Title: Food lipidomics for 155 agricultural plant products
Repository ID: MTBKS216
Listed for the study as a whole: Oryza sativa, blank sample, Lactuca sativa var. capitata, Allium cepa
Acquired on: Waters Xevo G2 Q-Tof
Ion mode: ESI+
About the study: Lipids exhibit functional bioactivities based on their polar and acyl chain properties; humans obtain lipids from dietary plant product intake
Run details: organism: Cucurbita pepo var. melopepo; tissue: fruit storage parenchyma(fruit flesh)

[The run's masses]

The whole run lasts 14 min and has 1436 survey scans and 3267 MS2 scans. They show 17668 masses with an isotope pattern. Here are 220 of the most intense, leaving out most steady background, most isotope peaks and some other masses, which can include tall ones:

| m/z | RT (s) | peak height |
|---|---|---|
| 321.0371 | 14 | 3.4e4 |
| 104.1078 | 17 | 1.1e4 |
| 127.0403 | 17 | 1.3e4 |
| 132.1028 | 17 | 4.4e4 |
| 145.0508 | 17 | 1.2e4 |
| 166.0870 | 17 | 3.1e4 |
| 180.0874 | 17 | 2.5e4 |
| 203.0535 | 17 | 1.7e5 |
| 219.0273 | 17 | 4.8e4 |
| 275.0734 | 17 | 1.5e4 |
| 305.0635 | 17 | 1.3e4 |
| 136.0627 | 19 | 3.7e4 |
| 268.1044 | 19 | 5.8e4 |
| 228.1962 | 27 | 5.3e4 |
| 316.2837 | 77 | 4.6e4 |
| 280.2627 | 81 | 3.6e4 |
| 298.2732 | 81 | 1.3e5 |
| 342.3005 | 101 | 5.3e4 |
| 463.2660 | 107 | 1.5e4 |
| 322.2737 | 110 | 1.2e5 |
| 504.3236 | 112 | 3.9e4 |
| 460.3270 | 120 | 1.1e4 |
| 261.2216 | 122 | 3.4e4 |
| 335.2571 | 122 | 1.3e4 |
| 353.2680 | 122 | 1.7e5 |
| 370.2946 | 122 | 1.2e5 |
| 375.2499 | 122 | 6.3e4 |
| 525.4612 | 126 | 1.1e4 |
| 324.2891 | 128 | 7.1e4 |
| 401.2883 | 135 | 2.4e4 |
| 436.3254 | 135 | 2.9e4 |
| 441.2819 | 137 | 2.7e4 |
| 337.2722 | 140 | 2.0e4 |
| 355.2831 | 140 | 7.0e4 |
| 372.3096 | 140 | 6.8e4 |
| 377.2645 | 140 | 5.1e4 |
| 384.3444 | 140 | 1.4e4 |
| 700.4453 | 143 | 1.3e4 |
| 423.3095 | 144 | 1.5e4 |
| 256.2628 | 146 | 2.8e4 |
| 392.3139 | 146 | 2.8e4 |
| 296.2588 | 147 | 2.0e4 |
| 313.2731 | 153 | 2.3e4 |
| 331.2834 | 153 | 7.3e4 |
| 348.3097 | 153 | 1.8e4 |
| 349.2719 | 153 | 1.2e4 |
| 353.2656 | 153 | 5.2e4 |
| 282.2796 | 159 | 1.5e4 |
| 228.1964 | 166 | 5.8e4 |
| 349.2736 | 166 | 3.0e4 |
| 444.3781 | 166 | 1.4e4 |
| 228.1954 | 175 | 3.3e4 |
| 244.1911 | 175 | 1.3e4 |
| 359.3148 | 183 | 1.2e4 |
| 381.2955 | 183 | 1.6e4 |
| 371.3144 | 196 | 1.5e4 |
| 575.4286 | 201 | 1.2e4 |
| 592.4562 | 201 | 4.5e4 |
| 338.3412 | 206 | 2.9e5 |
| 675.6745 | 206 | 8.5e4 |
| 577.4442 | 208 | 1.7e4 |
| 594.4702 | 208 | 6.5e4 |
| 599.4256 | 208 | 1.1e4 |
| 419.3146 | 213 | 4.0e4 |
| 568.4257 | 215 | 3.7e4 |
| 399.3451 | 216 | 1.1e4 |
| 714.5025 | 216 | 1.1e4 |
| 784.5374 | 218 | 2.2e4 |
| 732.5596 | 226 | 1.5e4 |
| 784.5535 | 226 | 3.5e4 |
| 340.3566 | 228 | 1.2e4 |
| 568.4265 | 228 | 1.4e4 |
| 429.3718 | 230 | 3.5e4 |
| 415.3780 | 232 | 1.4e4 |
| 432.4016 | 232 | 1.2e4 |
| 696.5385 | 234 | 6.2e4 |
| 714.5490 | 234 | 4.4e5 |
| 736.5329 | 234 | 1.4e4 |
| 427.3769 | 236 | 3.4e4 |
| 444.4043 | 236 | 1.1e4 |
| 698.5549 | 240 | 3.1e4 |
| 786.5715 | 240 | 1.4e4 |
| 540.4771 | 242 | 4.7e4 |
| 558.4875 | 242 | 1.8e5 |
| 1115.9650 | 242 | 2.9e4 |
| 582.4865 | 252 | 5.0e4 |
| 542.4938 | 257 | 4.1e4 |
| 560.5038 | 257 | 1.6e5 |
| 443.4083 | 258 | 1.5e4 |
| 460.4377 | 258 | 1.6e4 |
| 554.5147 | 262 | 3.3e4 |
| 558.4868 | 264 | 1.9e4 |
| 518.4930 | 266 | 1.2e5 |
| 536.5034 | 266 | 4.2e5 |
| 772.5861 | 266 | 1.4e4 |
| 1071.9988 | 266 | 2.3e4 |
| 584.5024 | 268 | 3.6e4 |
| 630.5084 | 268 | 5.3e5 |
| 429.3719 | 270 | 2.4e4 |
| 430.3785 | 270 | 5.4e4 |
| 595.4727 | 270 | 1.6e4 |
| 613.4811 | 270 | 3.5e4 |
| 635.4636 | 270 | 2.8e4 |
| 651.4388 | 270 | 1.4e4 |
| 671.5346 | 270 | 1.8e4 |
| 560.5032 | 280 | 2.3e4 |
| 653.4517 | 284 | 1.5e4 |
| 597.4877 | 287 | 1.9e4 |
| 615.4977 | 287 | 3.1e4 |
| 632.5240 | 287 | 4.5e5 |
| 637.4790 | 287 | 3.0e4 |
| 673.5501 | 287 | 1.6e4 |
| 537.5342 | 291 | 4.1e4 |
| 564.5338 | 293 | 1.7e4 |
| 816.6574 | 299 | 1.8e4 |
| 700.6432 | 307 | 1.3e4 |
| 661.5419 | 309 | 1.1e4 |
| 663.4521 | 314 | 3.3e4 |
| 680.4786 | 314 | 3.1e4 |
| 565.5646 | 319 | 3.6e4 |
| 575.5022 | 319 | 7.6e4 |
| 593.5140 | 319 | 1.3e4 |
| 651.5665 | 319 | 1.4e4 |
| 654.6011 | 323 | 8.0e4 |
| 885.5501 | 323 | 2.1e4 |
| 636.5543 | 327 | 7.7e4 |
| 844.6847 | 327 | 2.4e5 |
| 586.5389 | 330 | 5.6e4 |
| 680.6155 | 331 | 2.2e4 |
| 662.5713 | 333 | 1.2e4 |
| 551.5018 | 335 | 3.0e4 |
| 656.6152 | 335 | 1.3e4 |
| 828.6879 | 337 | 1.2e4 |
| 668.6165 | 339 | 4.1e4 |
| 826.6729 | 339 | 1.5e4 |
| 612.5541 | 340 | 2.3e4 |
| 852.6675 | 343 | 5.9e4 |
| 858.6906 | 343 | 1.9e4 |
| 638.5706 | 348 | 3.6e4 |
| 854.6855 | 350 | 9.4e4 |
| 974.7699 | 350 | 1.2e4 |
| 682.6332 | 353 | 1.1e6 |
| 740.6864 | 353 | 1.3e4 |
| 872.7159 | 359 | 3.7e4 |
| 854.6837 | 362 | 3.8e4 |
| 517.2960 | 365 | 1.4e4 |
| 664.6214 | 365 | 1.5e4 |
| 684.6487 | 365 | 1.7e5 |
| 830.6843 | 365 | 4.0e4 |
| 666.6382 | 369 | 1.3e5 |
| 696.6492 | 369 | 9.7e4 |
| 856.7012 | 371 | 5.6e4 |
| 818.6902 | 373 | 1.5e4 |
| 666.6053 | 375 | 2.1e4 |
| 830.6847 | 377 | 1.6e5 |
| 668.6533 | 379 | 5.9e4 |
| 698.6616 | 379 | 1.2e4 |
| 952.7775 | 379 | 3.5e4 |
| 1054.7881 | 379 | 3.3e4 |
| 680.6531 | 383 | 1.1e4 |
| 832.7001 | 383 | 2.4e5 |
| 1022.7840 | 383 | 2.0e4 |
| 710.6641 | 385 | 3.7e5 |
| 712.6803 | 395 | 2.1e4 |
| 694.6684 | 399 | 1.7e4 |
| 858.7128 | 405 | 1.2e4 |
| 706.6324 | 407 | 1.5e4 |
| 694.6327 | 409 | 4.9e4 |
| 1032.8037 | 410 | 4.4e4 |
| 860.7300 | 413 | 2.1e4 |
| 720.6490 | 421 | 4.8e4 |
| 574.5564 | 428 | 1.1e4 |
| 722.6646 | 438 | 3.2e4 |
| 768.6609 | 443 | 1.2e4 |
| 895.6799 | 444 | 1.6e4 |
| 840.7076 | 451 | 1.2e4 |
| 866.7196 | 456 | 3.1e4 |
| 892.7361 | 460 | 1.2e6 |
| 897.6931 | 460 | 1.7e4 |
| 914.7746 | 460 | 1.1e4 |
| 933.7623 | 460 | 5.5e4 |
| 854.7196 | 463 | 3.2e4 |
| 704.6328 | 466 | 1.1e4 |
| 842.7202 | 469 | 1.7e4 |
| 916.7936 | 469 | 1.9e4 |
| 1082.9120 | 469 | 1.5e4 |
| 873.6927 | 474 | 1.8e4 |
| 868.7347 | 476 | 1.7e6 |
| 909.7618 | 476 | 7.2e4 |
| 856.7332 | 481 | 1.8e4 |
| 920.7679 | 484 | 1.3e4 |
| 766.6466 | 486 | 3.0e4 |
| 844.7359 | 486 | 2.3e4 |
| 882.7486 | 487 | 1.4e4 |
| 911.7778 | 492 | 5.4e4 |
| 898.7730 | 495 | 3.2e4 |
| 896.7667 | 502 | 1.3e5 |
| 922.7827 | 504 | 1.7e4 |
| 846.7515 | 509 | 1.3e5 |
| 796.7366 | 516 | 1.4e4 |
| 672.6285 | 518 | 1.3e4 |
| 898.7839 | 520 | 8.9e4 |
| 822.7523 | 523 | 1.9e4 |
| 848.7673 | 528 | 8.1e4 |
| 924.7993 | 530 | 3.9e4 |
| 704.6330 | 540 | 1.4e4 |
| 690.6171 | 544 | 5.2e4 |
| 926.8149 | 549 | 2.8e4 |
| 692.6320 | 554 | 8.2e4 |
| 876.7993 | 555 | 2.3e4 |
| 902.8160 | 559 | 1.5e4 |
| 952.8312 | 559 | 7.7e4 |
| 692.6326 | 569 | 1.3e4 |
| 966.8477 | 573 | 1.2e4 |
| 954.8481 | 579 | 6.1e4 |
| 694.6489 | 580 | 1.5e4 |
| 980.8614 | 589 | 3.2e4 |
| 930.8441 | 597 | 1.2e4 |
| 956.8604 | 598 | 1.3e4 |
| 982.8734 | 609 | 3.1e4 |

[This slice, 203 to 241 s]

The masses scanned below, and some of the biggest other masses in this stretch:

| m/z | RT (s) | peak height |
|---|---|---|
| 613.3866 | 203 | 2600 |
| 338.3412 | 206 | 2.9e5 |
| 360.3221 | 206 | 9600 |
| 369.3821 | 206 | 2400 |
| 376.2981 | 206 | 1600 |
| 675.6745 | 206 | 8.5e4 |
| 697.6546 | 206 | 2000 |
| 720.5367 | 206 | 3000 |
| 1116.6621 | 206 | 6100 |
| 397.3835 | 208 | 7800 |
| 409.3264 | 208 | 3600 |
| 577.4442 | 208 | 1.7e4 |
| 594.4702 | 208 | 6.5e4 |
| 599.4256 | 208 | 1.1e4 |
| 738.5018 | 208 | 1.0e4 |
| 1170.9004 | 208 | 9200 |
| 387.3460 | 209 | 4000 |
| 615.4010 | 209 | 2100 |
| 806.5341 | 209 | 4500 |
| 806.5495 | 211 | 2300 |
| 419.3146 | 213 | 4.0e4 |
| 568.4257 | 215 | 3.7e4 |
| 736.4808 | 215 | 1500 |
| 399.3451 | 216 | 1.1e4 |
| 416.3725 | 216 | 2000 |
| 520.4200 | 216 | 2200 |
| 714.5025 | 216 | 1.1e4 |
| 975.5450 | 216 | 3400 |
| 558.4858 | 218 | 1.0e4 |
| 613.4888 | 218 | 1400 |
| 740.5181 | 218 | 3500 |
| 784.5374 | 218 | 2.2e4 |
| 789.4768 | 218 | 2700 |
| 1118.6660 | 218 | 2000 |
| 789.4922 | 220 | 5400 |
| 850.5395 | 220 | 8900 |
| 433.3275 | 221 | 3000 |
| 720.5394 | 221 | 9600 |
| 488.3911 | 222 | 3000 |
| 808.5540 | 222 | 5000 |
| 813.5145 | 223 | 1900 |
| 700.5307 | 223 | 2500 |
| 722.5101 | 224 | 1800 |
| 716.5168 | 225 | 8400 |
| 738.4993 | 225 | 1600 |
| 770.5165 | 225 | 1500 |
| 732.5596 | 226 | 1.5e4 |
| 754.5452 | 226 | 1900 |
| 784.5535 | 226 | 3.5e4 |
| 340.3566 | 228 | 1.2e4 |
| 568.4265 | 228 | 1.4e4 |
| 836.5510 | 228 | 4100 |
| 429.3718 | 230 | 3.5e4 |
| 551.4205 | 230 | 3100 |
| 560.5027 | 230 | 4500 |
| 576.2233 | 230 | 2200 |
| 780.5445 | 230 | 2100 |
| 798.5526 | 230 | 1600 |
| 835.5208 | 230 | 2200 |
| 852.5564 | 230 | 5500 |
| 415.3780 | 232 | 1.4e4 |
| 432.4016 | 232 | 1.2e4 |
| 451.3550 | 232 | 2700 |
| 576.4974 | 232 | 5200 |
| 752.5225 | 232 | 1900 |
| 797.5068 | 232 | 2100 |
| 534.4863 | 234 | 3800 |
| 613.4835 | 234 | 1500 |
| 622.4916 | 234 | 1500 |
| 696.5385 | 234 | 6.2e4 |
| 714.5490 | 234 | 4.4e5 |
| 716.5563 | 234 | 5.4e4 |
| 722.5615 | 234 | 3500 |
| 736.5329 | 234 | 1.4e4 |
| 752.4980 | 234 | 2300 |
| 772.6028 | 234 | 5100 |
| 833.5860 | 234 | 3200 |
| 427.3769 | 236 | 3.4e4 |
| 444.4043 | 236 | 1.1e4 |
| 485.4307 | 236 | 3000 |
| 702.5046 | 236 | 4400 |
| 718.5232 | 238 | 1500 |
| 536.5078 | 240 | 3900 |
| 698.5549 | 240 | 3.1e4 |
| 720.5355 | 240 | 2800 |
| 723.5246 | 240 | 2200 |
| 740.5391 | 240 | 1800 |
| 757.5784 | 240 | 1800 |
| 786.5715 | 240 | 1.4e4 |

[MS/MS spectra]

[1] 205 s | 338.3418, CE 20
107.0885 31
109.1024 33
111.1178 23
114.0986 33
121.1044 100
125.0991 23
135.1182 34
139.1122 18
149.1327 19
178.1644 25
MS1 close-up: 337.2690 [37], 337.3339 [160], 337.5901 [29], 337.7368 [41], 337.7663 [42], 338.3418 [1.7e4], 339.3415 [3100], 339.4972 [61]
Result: Best ion formula, uncertain: C22H44NO+. Much of the strong signal is not assigned to this ion.

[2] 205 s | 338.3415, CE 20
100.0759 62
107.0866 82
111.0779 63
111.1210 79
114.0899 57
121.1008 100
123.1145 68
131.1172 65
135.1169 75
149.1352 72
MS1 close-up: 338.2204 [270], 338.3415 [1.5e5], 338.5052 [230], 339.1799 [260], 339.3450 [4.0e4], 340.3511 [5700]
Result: Ion formula C22H44NO+; adduct and structure open. A better scan would help confirm this. Much of the strong signal is not assigned to this ion.

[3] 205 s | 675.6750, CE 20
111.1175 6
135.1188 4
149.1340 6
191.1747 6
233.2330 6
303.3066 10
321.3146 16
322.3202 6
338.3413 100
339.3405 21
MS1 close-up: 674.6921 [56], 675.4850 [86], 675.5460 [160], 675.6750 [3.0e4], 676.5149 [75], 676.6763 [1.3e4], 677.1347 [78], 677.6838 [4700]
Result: Comes out with scan 1, and the two masses fit one molecule, C22H43NO, as [M+H]+ there and [2M+H]+ here. So this ion is probably C44H87N2O2+.
Annotated peaks:
  338.3413 C22H44NO+
  321.3146 C22H41O+
  303.3066 C22H39+
  191.1747 C9H23N2O2+
  149.1340 C11H17+
  111.1175 C8H15+

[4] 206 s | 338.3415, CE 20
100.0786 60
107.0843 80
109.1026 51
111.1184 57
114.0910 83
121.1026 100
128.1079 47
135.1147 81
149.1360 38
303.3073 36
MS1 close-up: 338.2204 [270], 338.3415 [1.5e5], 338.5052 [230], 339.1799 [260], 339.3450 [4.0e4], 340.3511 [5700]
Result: Ion formula C22H44NO+; adduct and structure open. A better scan would help confirm this.
Annotated peaks:
  303.3073 C22H39+ (H2O + NH3 lost)
  128.1079 C7H14NO+
  121.1026 C9H13+
  114.0910 C6H12NO+
  111.1184 C8H15+
  109.1026 C8H13+
  107.0843 C8H11+

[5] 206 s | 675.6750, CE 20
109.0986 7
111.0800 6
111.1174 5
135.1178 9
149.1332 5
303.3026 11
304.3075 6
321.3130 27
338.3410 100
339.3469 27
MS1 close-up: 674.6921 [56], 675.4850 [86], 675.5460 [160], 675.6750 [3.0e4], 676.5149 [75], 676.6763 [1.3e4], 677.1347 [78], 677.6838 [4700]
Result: Appears at about the same time as scan 1, and the two masses fit one molecule, C22H43NO, as [M+H]+ there and [2M+H]+ here. That would make the ion C44H87N2O2+.
Annotated peaks:
  338.3410 C22H44NO+
  321.3130 C22H41O+
  149.1332 C11H17+
  135.1178 C10H15+
  111.1174 C8H15+
  111.0800 C7H11O+

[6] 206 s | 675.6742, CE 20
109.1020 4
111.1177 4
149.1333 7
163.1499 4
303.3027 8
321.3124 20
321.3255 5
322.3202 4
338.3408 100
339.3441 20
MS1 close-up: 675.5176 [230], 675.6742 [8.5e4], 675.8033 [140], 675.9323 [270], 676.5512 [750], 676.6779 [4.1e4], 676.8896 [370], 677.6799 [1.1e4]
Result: Comes out with scan 1, and together they fit one molecule, C22H43NO, as [M+H]+ there and [2M+H]+ here. So this ion is probably C44H87N2O2+.
Annotated peaks:
  338.3408 C22H44NO+
  321.3255 C21H41N2+
  321.3124 C22H41O+
  149.1333 C11H17+
  111.1177 C8H15+
  109.1020 C8H13+

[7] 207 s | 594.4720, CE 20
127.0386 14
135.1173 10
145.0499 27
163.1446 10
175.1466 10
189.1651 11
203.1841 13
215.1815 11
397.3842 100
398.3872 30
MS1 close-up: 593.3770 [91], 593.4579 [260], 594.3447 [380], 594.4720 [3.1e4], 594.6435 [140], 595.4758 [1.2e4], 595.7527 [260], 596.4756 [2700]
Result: Tentatively Daucosterol, CCC(CCC(C)C1CCC2C3CC=C4CC(OC5OC(CO)C(O)C(O)C5O)CCC4(C)C3CCC12C)C(C)C or a related isomer (C35H60O6, [M+NH4]+).
Annotated peaks:
  397.3842 C29H49+ (C6H15NO6 lost)
  215.1815 C16H23+
  189.1651 C14H21+
  175.1466 C13H19+
  145.0499 C6H9O4+
  135.1173 C10H15+
  127.0386 C6H7O3+

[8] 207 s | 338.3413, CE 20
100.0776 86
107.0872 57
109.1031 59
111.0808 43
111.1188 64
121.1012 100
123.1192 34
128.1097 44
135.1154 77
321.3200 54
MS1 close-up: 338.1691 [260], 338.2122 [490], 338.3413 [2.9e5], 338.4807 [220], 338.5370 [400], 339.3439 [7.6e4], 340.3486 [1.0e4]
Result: Ion formula C22H44NO+; adduct and structure open. A better scan would help confirm this. Much of the strong signal is not assigned to this ion.

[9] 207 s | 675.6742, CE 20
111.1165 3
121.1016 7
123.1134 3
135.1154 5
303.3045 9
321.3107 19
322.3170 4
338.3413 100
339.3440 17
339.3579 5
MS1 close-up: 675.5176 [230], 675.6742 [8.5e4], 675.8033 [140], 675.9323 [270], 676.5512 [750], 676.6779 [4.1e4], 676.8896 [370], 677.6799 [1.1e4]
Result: Elutes with scan 1, and together they fit one molecule, C22H43NO, as [M+H]+ there and [2M+H]+ here. So this ion is probably C44H87N2O2+.
Annotated peaks:
  338.3413 C22H44NO+
  303.3045 C22H39+
  135.1154 C10H15+
  121.1016 C9H13+

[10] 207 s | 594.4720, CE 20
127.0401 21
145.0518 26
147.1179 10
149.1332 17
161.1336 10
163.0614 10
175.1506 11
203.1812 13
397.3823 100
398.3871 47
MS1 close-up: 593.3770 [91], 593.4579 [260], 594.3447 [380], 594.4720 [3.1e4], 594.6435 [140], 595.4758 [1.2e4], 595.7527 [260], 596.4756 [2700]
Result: Ion formula C35H64NO6+; adduct and structure open. Likely class: Steroids and steroid derivatives.
Annotated peaks:
  397.3823 C29H49+ (C6H15NO6 lost)
  203.1812 C15H23+
  163.0614 C6H11O5+
  161.1336 C12H17+
  149.1332 C11H17+
  147.1179 C11H15+
  127.0401 C6H7O3+

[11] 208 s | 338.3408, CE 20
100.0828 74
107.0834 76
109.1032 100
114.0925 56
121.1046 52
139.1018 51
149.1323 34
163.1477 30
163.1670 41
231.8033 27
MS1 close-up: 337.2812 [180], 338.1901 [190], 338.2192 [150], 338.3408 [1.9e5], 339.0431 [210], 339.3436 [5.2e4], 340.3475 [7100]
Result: Best ion formula, uncertain: C22H44NO+. Much of the strong signal is not assigned to this ion.

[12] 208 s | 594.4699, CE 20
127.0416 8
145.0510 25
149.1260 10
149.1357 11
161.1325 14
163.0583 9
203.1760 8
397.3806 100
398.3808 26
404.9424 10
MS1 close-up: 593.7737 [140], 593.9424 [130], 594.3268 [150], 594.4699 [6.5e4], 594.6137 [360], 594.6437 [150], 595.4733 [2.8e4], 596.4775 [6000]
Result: Ion formula C35H64NO6+; adduct and structure open.
Annotated peaks:
  398.3808 C28H48N+ (C7H16O6 lost)
  397.3806 C29H49+ (C6H15NO6 lost)
  161.1325 C12H17+
  145.0510 C6H9O4+

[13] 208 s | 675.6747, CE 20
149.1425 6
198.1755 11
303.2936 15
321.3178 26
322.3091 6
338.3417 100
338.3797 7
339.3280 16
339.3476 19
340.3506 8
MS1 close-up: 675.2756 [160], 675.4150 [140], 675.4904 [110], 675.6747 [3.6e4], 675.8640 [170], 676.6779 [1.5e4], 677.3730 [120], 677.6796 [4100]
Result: Elutes with scan 1, and together they fit one molecule, C22H43NO, as [M+H]+ there and [2M+H]+ here. Probably FA 22:1 amide, C22H43NO, as [2M+H]+. Another ion of the same compound would help confirm this.
Annotated peaks:
  339.3280 C22H43O2+
  338.3797 C23H48N+
  338.3417 C22H44NO+
  322.3091 C21H40NO+
  321.3178 C22H41O+

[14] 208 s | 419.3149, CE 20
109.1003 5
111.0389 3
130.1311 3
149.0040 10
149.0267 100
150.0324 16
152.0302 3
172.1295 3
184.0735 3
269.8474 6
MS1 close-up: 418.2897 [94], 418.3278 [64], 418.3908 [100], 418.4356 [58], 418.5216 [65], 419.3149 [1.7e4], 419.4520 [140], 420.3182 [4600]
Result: Best ion formula, uncertain: C26H43O4+. Much of the strong signal is not assigned to this ion.

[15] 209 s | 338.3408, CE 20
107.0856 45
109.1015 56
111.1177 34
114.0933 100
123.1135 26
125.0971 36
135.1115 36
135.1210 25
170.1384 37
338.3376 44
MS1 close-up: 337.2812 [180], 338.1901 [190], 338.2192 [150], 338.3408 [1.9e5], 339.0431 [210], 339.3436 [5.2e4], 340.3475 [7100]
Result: Comes out with scan 13, and the two masses fit one molecule, C22H43NO, as [2M+H]+ there and [M+H]+ here. The ion is then C22H44NO+.

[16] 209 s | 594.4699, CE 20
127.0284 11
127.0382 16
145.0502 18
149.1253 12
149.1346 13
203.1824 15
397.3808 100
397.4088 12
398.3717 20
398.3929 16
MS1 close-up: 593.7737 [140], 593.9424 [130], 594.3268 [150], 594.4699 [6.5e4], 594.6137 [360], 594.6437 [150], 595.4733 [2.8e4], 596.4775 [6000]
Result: Likely Daucosterol, CCC(CCC(C)C1CCC2C3CC=C4CC(OC5OC(CO)C(O)C(O)C5O)CCC4(C)C3CCC12C)C(C)C or a close isomer (C35H60O6, [M+NH4]+). Likely class: Steroids and steroid derivatives.
Candidates for C35H60O6 [M+NH4]+, with the chance of each:
  Daucosterol, CCC(CCC(C)C1CCC2C3CC=C4CC(OC5OC(CO)C(O)C(O)C5O)CCC4(C)C3CCC12C)C(C)C (0.26)
  CCC(CCC(C)C1CCC2C3CCC4=CC(OC5OC(CO)C(O)C(O)C5O)CCC4(C)C3CCC12C)C(C)C (0.06)
  CCC(CCC(C)C1CCC2C3CC=C4CC(OC5OC(O)C(O)C(O)C5CO)CCC4(C)C3CCC12C)C(C)C (0.04)
  none of these (0.64)
Annotated peaks:
  397.3808 C29H49+ (C6H15NO6 lost)
  145.0502 C6H9O4+
  127.0382 C6H7O3+

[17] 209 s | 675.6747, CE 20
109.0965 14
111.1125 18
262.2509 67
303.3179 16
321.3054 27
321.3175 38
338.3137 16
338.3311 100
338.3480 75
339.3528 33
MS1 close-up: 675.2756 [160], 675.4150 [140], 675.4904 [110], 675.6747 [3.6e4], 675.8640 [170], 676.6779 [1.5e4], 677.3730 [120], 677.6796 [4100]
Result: Comes out with scan 1, and together they fit one molecule, C22H43NO, as [M+H]+ there and [2M+H]+ here. Probably FA 22:1 amide, C22H43NO, as [2M+H]+. Another ion of the same compound would help confirm this.
Annotated peaks:
  321.3175 C22H41O+
  262.2509 C18H32N+

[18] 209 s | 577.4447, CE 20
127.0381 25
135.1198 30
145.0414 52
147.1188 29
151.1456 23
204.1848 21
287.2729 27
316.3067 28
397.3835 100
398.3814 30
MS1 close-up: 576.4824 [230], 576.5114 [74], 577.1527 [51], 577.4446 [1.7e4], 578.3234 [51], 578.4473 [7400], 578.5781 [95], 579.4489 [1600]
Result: Elutes with scan 16, and together they fit one molecule, C35H60O6, as [M+NH4]+ there and [M+H]+ here. So this ion is probably C35H61O6+.

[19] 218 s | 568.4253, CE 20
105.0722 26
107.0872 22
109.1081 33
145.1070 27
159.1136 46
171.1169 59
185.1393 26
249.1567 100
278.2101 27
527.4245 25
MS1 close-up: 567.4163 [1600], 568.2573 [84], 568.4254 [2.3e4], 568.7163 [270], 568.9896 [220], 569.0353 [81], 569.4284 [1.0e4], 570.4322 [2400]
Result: Small ions: 107.0872 C8H11+.

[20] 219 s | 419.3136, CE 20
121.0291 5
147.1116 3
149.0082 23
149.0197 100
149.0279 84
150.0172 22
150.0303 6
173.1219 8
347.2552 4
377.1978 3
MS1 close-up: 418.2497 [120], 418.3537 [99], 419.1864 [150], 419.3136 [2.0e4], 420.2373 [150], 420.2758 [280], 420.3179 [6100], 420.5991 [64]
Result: Ion formula C26H43O4+; adduct and structure open. Much of the strong signal is not assigned to this ion.

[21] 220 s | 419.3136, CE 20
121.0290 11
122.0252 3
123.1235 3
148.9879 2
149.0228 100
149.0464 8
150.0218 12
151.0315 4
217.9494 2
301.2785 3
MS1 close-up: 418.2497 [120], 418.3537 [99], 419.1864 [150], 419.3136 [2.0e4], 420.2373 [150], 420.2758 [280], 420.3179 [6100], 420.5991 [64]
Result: C26H43O4+; most likely C26H42O4 as [M+H]+. No structure assigned. A better scan would help confirm this.
Candidates for C26H42O4 [M+H]+, with the chance of each:
  Diisononyl phthalate, CC(C)CCCCCCOC(=O)c1ccccc1C(=O)OCCCCCCC(C)C (0.13)
  bis(2,3-dimethylheptan-2-yl) benzene-1,2-dicarboxylate, CCCCC(C)C(C)(C)OC(=O)c1ccccc1C(=O)OC(C)(C)C(C)CCCC (0.05)
  2-(16-methylheptadecoxycarbonyl)benzoic acid, CC(C)CCCCCCCCCCCCCCCOC(=O)c1ccccc1C(=O)O (0.03)
  none of these (0.79)
Annotated peaks:
  149.0228 C8H5O3+
  121.0290 C7H5O2+

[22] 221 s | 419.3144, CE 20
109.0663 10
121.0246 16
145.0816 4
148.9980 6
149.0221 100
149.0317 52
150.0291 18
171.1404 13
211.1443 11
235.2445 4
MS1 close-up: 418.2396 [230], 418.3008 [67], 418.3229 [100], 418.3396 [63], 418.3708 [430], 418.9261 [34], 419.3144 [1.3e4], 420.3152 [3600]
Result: C26H43O4+; most likely C26H42O4 as [M+H]+. No structure assigned. Much of the strong signal is not assigned to this ion.

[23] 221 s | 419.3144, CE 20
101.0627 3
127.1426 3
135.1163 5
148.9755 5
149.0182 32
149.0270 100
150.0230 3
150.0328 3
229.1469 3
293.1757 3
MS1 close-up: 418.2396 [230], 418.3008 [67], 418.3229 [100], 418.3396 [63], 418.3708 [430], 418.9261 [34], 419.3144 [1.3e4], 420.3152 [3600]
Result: Ion formula C26H43O4+; adduct and structure open. Much of the strong signal is not assigned to this ion.

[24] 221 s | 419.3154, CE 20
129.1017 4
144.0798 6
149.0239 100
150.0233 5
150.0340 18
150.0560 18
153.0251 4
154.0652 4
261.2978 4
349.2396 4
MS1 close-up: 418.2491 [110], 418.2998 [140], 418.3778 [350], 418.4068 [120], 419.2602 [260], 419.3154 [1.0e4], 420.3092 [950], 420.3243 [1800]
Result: C26H43O4+; most likely C26H42O4 as [M+H]+. No structure assigned. A better scan would help confirm this.
Annotated peaks:
  149.0239 C8H5O3+

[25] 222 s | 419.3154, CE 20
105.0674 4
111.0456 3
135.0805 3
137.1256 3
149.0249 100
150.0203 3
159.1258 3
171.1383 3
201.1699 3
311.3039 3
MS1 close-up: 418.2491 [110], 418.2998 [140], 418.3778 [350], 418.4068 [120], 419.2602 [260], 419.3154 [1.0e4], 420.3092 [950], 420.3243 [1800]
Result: C26H43O4+; most likely C26H42O4 as [M+H]+. No structure assigned.
Annotated peaks:
  149.0249 C8H5O3+

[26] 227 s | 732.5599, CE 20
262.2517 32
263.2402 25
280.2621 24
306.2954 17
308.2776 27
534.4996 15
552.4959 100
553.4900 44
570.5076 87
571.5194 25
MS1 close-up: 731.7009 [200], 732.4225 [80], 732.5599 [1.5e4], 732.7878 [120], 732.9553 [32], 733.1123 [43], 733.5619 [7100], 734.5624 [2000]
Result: C40H78NO10+; most likely C40H77NO10 as [M+H]+. No structure assigned. Likely class: Sphingolipids.
Annotated peaks:
  570.5076 C34H68NO5+ (C6H10O5 lost)
  552.4959 C34H66NO4+ (C6H12O6 lost)
  534.4996 C38H64N+
  280.2621 C18H34NO+
  262.2517 C18H32N+

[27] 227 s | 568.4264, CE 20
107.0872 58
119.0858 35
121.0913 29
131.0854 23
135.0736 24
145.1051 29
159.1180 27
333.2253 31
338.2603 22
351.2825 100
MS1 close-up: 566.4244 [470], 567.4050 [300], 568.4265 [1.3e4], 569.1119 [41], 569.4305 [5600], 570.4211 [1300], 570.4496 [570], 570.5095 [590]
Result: Small ions: 119.0858 C9H11+.

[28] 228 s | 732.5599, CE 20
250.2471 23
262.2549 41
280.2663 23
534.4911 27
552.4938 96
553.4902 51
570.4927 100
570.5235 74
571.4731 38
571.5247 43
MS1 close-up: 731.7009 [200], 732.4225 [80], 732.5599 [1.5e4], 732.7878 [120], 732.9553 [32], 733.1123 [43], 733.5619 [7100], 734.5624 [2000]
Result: Tentatively the lipid HexCer 34:1;O4 (C40H77NO10, [M+H]+).
Annotated peaks:
  571.5247 C35H71O5+ (C5H7NO5 lost)
  571.4731 C37H63O4+
  570.5235 C38H68NO2+
  570.4927 C37H64NO3+
  552.4938 C34H66NO4+ (C6H12O6 lost)
  534.4911 C34H64NO3+ (C6H14O7 lost)
  280.2663 C18H34NO+
  262.2549 C18H32N+

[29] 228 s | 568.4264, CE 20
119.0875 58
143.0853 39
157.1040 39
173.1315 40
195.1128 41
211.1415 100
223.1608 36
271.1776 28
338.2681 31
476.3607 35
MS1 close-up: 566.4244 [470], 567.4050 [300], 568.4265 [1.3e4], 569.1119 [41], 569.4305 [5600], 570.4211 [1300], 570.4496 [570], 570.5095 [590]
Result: No annotation.

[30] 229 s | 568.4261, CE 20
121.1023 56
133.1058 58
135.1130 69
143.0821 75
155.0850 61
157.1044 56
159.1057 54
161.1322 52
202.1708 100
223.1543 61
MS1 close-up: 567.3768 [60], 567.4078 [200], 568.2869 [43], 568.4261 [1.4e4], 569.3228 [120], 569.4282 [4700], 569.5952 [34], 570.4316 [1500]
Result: Small ions: 121.1023 C9H13+.

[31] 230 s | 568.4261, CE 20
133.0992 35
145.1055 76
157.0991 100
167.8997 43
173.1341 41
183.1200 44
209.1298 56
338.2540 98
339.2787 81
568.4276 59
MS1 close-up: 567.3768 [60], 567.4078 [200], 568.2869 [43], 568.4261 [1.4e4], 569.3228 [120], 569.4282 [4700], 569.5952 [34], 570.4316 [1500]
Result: No annotation.

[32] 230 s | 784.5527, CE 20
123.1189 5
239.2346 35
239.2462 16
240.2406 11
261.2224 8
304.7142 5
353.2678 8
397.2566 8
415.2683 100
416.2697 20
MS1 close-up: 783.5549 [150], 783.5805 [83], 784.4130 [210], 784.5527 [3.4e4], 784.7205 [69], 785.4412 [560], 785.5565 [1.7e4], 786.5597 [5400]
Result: Best ion formula, uncertain: C41H79NNaO11+. Another ion of the same compound would help confirm this.
Annotated peaks:
  261.2224 C18H29O+
  239.2346 C16H31O+

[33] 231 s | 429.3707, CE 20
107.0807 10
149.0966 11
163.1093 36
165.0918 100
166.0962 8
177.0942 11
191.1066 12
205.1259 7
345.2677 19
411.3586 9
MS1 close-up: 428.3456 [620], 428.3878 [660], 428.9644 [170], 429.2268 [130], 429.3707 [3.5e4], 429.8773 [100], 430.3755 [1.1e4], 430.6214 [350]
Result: Ion formula C29H49O2+; adduct and structure open.
Annotated peaks:
  411.3586 C29H47O+ (H2O lost)
  191.1066 C12H15O2+
  165.0918 C10H13O2+
  149.0966 C10H13O+

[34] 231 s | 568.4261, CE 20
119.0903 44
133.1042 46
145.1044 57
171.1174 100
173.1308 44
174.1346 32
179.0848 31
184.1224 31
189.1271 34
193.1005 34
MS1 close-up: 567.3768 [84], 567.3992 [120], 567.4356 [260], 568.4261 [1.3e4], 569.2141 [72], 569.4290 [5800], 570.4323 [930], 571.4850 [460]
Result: Small ions: 171.1174 C13H15+.

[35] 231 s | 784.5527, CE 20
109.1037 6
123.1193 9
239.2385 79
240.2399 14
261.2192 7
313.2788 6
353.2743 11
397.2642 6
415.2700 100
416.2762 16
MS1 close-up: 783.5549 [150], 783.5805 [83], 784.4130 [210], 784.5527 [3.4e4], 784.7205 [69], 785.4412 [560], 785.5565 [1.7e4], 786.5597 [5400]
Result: Best ion formula, uncertain: C41H79NNaO11+. Another ion of the same compound would help confirm this.
Annotated peaks:
  239.2385 C16H31O+

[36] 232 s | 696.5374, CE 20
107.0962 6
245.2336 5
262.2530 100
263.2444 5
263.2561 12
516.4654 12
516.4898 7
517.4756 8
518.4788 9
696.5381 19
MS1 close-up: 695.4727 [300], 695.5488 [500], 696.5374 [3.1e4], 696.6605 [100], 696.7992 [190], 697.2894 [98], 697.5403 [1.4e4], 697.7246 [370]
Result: Ion formula C40H74NO8+; adduct and structure open.
Annotated peaks:
  696.5381 C40H74NO8+ precursor
  518.4788 C30H64NO5+ (C10H10O3 lost)
  517.4756 C38H61+
  516.4654 C30H62NO5+ (C10H12O3 lost)
  262.2530 C18H32N+

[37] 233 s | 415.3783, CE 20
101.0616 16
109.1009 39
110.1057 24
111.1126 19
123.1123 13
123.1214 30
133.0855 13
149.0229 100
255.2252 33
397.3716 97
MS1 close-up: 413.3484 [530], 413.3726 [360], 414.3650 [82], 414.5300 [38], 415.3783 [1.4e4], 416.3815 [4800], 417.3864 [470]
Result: Best ion formula, uncertain: C25H51O4+.

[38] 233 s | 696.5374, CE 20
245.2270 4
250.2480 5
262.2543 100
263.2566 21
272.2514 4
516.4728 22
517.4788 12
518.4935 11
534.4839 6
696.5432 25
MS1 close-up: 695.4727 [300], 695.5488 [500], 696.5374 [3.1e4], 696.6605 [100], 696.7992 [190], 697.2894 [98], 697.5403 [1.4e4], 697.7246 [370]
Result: Ion formula C40H74NO8+; adduct and structure open. Likely class: Sphingolipids.
Annotated peaks:
  696.5432 C40H74NO8+ precursor
  534.4839 C34H64NO3+ (C6H10O5 lost)
  518.4935 C34H64NO2+ (C6H10O6 lost)
  262.2543 C18H32N+

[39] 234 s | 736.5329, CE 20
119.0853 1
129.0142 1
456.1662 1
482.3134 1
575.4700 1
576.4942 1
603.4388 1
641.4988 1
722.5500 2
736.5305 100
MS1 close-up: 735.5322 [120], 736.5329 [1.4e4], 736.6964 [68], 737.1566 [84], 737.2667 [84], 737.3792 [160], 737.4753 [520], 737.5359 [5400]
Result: Best ion formula, uncertain: C40H75NNaO9+. Another ion of the same compound would help confirm this.
Annotated peaks:
  736.5305 C40H75NNaO9+ precursor
  129.0142 C3H6NaO4+
  119.0853 C9H11+

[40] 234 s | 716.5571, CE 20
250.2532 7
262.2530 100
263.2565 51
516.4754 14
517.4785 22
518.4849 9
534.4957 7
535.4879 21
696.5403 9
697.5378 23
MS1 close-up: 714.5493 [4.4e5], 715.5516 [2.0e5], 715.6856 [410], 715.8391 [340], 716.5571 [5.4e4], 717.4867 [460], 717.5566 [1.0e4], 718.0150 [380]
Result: C40H78NO9+; most likely C40H77NO9 as [M+H]+. No structure assigned.
Annotated peaks:
  535.4879 C38H63O+
  517.4785 C31H65O5+ (C9H13NO4 lost)
  262.2530 C18H32N+
  250.2532 C17H32N+

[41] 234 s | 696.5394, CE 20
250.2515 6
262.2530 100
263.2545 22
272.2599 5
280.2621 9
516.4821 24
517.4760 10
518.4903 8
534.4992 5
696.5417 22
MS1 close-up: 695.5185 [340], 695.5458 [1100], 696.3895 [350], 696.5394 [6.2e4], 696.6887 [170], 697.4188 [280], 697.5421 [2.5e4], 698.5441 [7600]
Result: Ion formula C40H74NO8+; adduct and structure open. Likely class: Sphingolipids.
Annotated peaks:
  696.5417 C40H74NO8+ precursor
  534.4992 C38H64N+
  518.4903 C34H64NO2+ (C6H10O6 lost)
  517.4760 C38H61+
  516.4821 C34H62NO2+ (C6H12O6 lost)
  280.2621 C18H34NO+
  272.2599 C16H34NO2+
  262.2530 C18H32N+
  250.2515 C17H32N+

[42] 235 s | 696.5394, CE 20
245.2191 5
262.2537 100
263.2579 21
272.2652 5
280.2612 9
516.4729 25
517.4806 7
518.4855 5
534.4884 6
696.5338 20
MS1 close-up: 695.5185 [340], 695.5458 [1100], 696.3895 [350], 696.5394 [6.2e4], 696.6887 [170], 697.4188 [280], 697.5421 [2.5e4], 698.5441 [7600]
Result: Ion formula C40H74NO8+; adduct and structure open. Likely class: Sphingolipids.
Annotated peaks:
  696.5338 C40H74NO8+ precursor
  534.4884 C34H64NO3+ (C6H10O5 lost)
  280.2612 C18H34NO+
  262.2537 C18H32N+

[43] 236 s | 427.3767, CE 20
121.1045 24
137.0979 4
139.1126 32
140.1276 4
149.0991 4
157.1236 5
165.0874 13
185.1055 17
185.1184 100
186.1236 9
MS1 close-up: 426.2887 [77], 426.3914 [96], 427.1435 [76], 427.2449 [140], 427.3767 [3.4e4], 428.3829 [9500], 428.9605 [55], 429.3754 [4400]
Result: C26H51O4+; most likely C26H50O4 as [M+H]+. No structure assigned.
Candidates for C26H50O4 [M+H]+, with the chance of each:
  bis (2ethylhexyl) sebacate, CCCCC(CC)COC(=O)CCCCCCCCC(=O)OCC(CC)CCCC (0.14)
  Dioctyl sebacate, CCCCCCCCOC(=O)CCCCCCCCC(=O)OCCCCCCCC (0.08)
  none of these (0.78)
Annotated peaks:
  185.1184 C10H17O3+
  157.1236 C9H17O2+
  139.1126 C9H15O+

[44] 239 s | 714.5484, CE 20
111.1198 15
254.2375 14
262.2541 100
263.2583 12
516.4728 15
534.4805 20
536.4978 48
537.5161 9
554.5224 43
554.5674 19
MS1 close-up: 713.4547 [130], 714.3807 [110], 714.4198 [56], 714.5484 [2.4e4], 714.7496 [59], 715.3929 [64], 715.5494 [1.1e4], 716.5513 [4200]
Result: Probably HexCer 34:2;O3, C40H75NO9, as [M+H]+.
Annotated peaks:
  262.2541 C18H32N+

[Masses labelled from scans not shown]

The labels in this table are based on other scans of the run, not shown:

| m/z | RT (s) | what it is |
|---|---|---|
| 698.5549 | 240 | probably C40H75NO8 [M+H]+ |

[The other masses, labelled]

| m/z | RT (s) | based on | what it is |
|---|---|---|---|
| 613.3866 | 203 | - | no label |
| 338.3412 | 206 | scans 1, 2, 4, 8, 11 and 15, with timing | probably [M+H]+ of the molecule that gives 675.6745 (likely FA 22:1 amide), usually a lab contaminant |
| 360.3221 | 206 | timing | probably [M+Na]+ of the molecule that gives 675.6745 (likely FA 22:1 amide), usually a lab contaminant |
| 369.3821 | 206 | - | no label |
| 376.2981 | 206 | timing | probably [M+K]+ of the molecule that gives 675.6745 (likely FA 22:1 amide), usually a lab contaminant |
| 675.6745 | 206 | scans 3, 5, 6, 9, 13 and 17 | likely FA 22:1 amide, C22H43NO [2M+H]+, usually a lab contaminant |
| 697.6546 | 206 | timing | probably [2M+Na]+ of the molecule that gives 675.6745 (likely FA 22:1 amide), usually a lab contaminant |
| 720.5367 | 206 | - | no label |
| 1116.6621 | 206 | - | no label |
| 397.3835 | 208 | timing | probably an in-source fragment of the molecule that gives 594.4702 (likely Daucosterol or an isomer) |
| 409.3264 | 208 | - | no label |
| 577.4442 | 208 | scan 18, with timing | probably [M+H]+ of the molecule that gives 594.4702 (likely Daucosterol or an isomer) |
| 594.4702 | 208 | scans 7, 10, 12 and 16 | likely Daucosterol or an isomer, C35H60O6 [M+NH4]+ |
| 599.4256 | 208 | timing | probably [M+Na]+ of the molecule that gives 594.4702 (likely Daucosterol or an isomer) |
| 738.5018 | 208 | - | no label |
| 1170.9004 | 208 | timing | probably [2M+NH4]+ of the molecule that gives 594.4702 (likely Daucosterol or an isomer) |
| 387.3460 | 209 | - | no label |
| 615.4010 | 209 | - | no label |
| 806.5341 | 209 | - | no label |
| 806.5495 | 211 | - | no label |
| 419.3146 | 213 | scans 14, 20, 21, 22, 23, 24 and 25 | probably C26H42O4 [M+H]+ |
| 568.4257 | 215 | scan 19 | no label |
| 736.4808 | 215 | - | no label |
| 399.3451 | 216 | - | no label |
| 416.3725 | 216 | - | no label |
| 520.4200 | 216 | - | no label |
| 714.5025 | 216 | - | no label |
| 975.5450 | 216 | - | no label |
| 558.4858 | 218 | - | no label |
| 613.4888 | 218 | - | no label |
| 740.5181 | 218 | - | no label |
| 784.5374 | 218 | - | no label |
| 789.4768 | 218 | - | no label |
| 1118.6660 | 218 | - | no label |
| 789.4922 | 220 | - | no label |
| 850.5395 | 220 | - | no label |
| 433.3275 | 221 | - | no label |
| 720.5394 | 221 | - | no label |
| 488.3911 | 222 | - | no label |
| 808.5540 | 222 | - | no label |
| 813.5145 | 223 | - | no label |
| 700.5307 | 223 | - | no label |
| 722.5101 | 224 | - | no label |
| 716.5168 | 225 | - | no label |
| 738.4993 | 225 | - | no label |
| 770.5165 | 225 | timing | probably [M+K]+ of the molecule that gives 732.5596 (tentatively HexCer 34:1;O4) |
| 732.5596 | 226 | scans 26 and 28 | tentatively HexCer 34:1;O4, C40H77NO10 [M+H]+ |
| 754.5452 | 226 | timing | probably [M+Na]+ of the molecule that gives 732.5596 (tentatively HexCer 34:1;O4) |
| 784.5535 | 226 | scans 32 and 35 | tentatively C41H79NNaO11+ |
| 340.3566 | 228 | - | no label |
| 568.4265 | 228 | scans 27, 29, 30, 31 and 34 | no label |
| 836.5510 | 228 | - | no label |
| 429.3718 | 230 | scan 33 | C29H49O2+ |
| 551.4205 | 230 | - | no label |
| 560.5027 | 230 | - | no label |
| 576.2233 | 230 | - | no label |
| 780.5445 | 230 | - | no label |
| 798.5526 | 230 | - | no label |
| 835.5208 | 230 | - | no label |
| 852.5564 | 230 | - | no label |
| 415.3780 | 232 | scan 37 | tentatively C25H51O4+ |
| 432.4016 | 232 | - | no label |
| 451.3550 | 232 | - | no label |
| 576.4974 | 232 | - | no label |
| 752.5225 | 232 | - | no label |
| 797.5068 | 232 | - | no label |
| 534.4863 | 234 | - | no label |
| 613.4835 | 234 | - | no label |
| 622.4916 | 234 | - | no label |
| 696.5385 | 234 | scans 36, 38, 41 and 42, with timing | probably [M+H-H2O]+ of the molecule that gives 714.5490 (likely HexCer 34:2;O3) |
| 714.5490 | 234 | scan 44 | likely HexCer 34:2;O3, C40H75NO9 [M+H]+ |
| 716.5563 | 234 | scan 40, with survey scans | probably an isotope peak of 714.5490, and not the ion that its scan alone suggests |
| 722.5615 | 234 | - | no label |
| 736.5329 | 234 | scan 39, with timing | probably [M+Na]+ of the molecule that gives 714.5490 (likely HexCer 34:2;O3) |
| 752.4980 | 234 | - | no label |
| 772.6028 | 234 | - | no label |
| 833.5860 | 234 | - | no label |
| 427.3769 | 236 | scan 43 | probably C26H50O4 [M+H]+ |
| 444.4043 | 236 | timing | probably [M+NH4]+ of the molecule that gives 427.3769 (C26H50O4) |
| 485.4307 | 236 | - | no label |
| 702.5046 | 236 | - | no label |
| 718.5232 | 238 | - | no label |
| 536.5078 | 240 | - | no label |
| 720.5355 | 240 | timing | probably [M+Na]+ of the molecule that gives 698.5549 (C40H75NO8) |
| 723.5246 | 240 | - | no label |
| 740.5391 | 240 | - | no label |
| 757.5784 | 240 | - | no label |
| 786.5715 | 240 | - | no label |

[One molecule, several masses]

- At 206 s, 5 masses probably come from one molecule, likely FA 22:1 amide (C22H43NO), usually a lab contaminant: 675.6745 [2M+H]+, 338.3412 [M+H]+, 360.3221 [M+Na]+, 376.2981 [M+K]+ and 697.6546 [2M+Na]+.
- At 208 s, 5 masses probably come from one molecule, likely Daucosterol or an isomer (C35H60O6): 594.4702 [M+NH4]+, 577.4442 [M+H]+, 599.4256 [M+Na]+, 1170.9004 [2M+NH4]+ and 397.3835 fragment.
- At 226 s, 3 masses probably come from one molecule, tentatively HexCer 34:1;O4 (C40H77NO10): 732.5596 [M+H]+, 754.5452 [M+Na]+ and 770.5165 [M+K]+.
- At 234 s, 3 masses probably come from one molecule, likely HexCer 34:2;O3 (C40H75NO9): 714.5490 [M+H]+, 736.5329 [M+Na]+ and 696.5385 [M+H-H2O]+.
- At 236 s, 2 masses probably come from one molecule, C26H50O4: 427.3769 [M+H]+ and 444.4043 [M+NH4]+.
- At 240 s, 2 masses probably come from one molecule, C40H75NO8: 698.5549 [M+H]+ and 720.5355 [M+Na]+.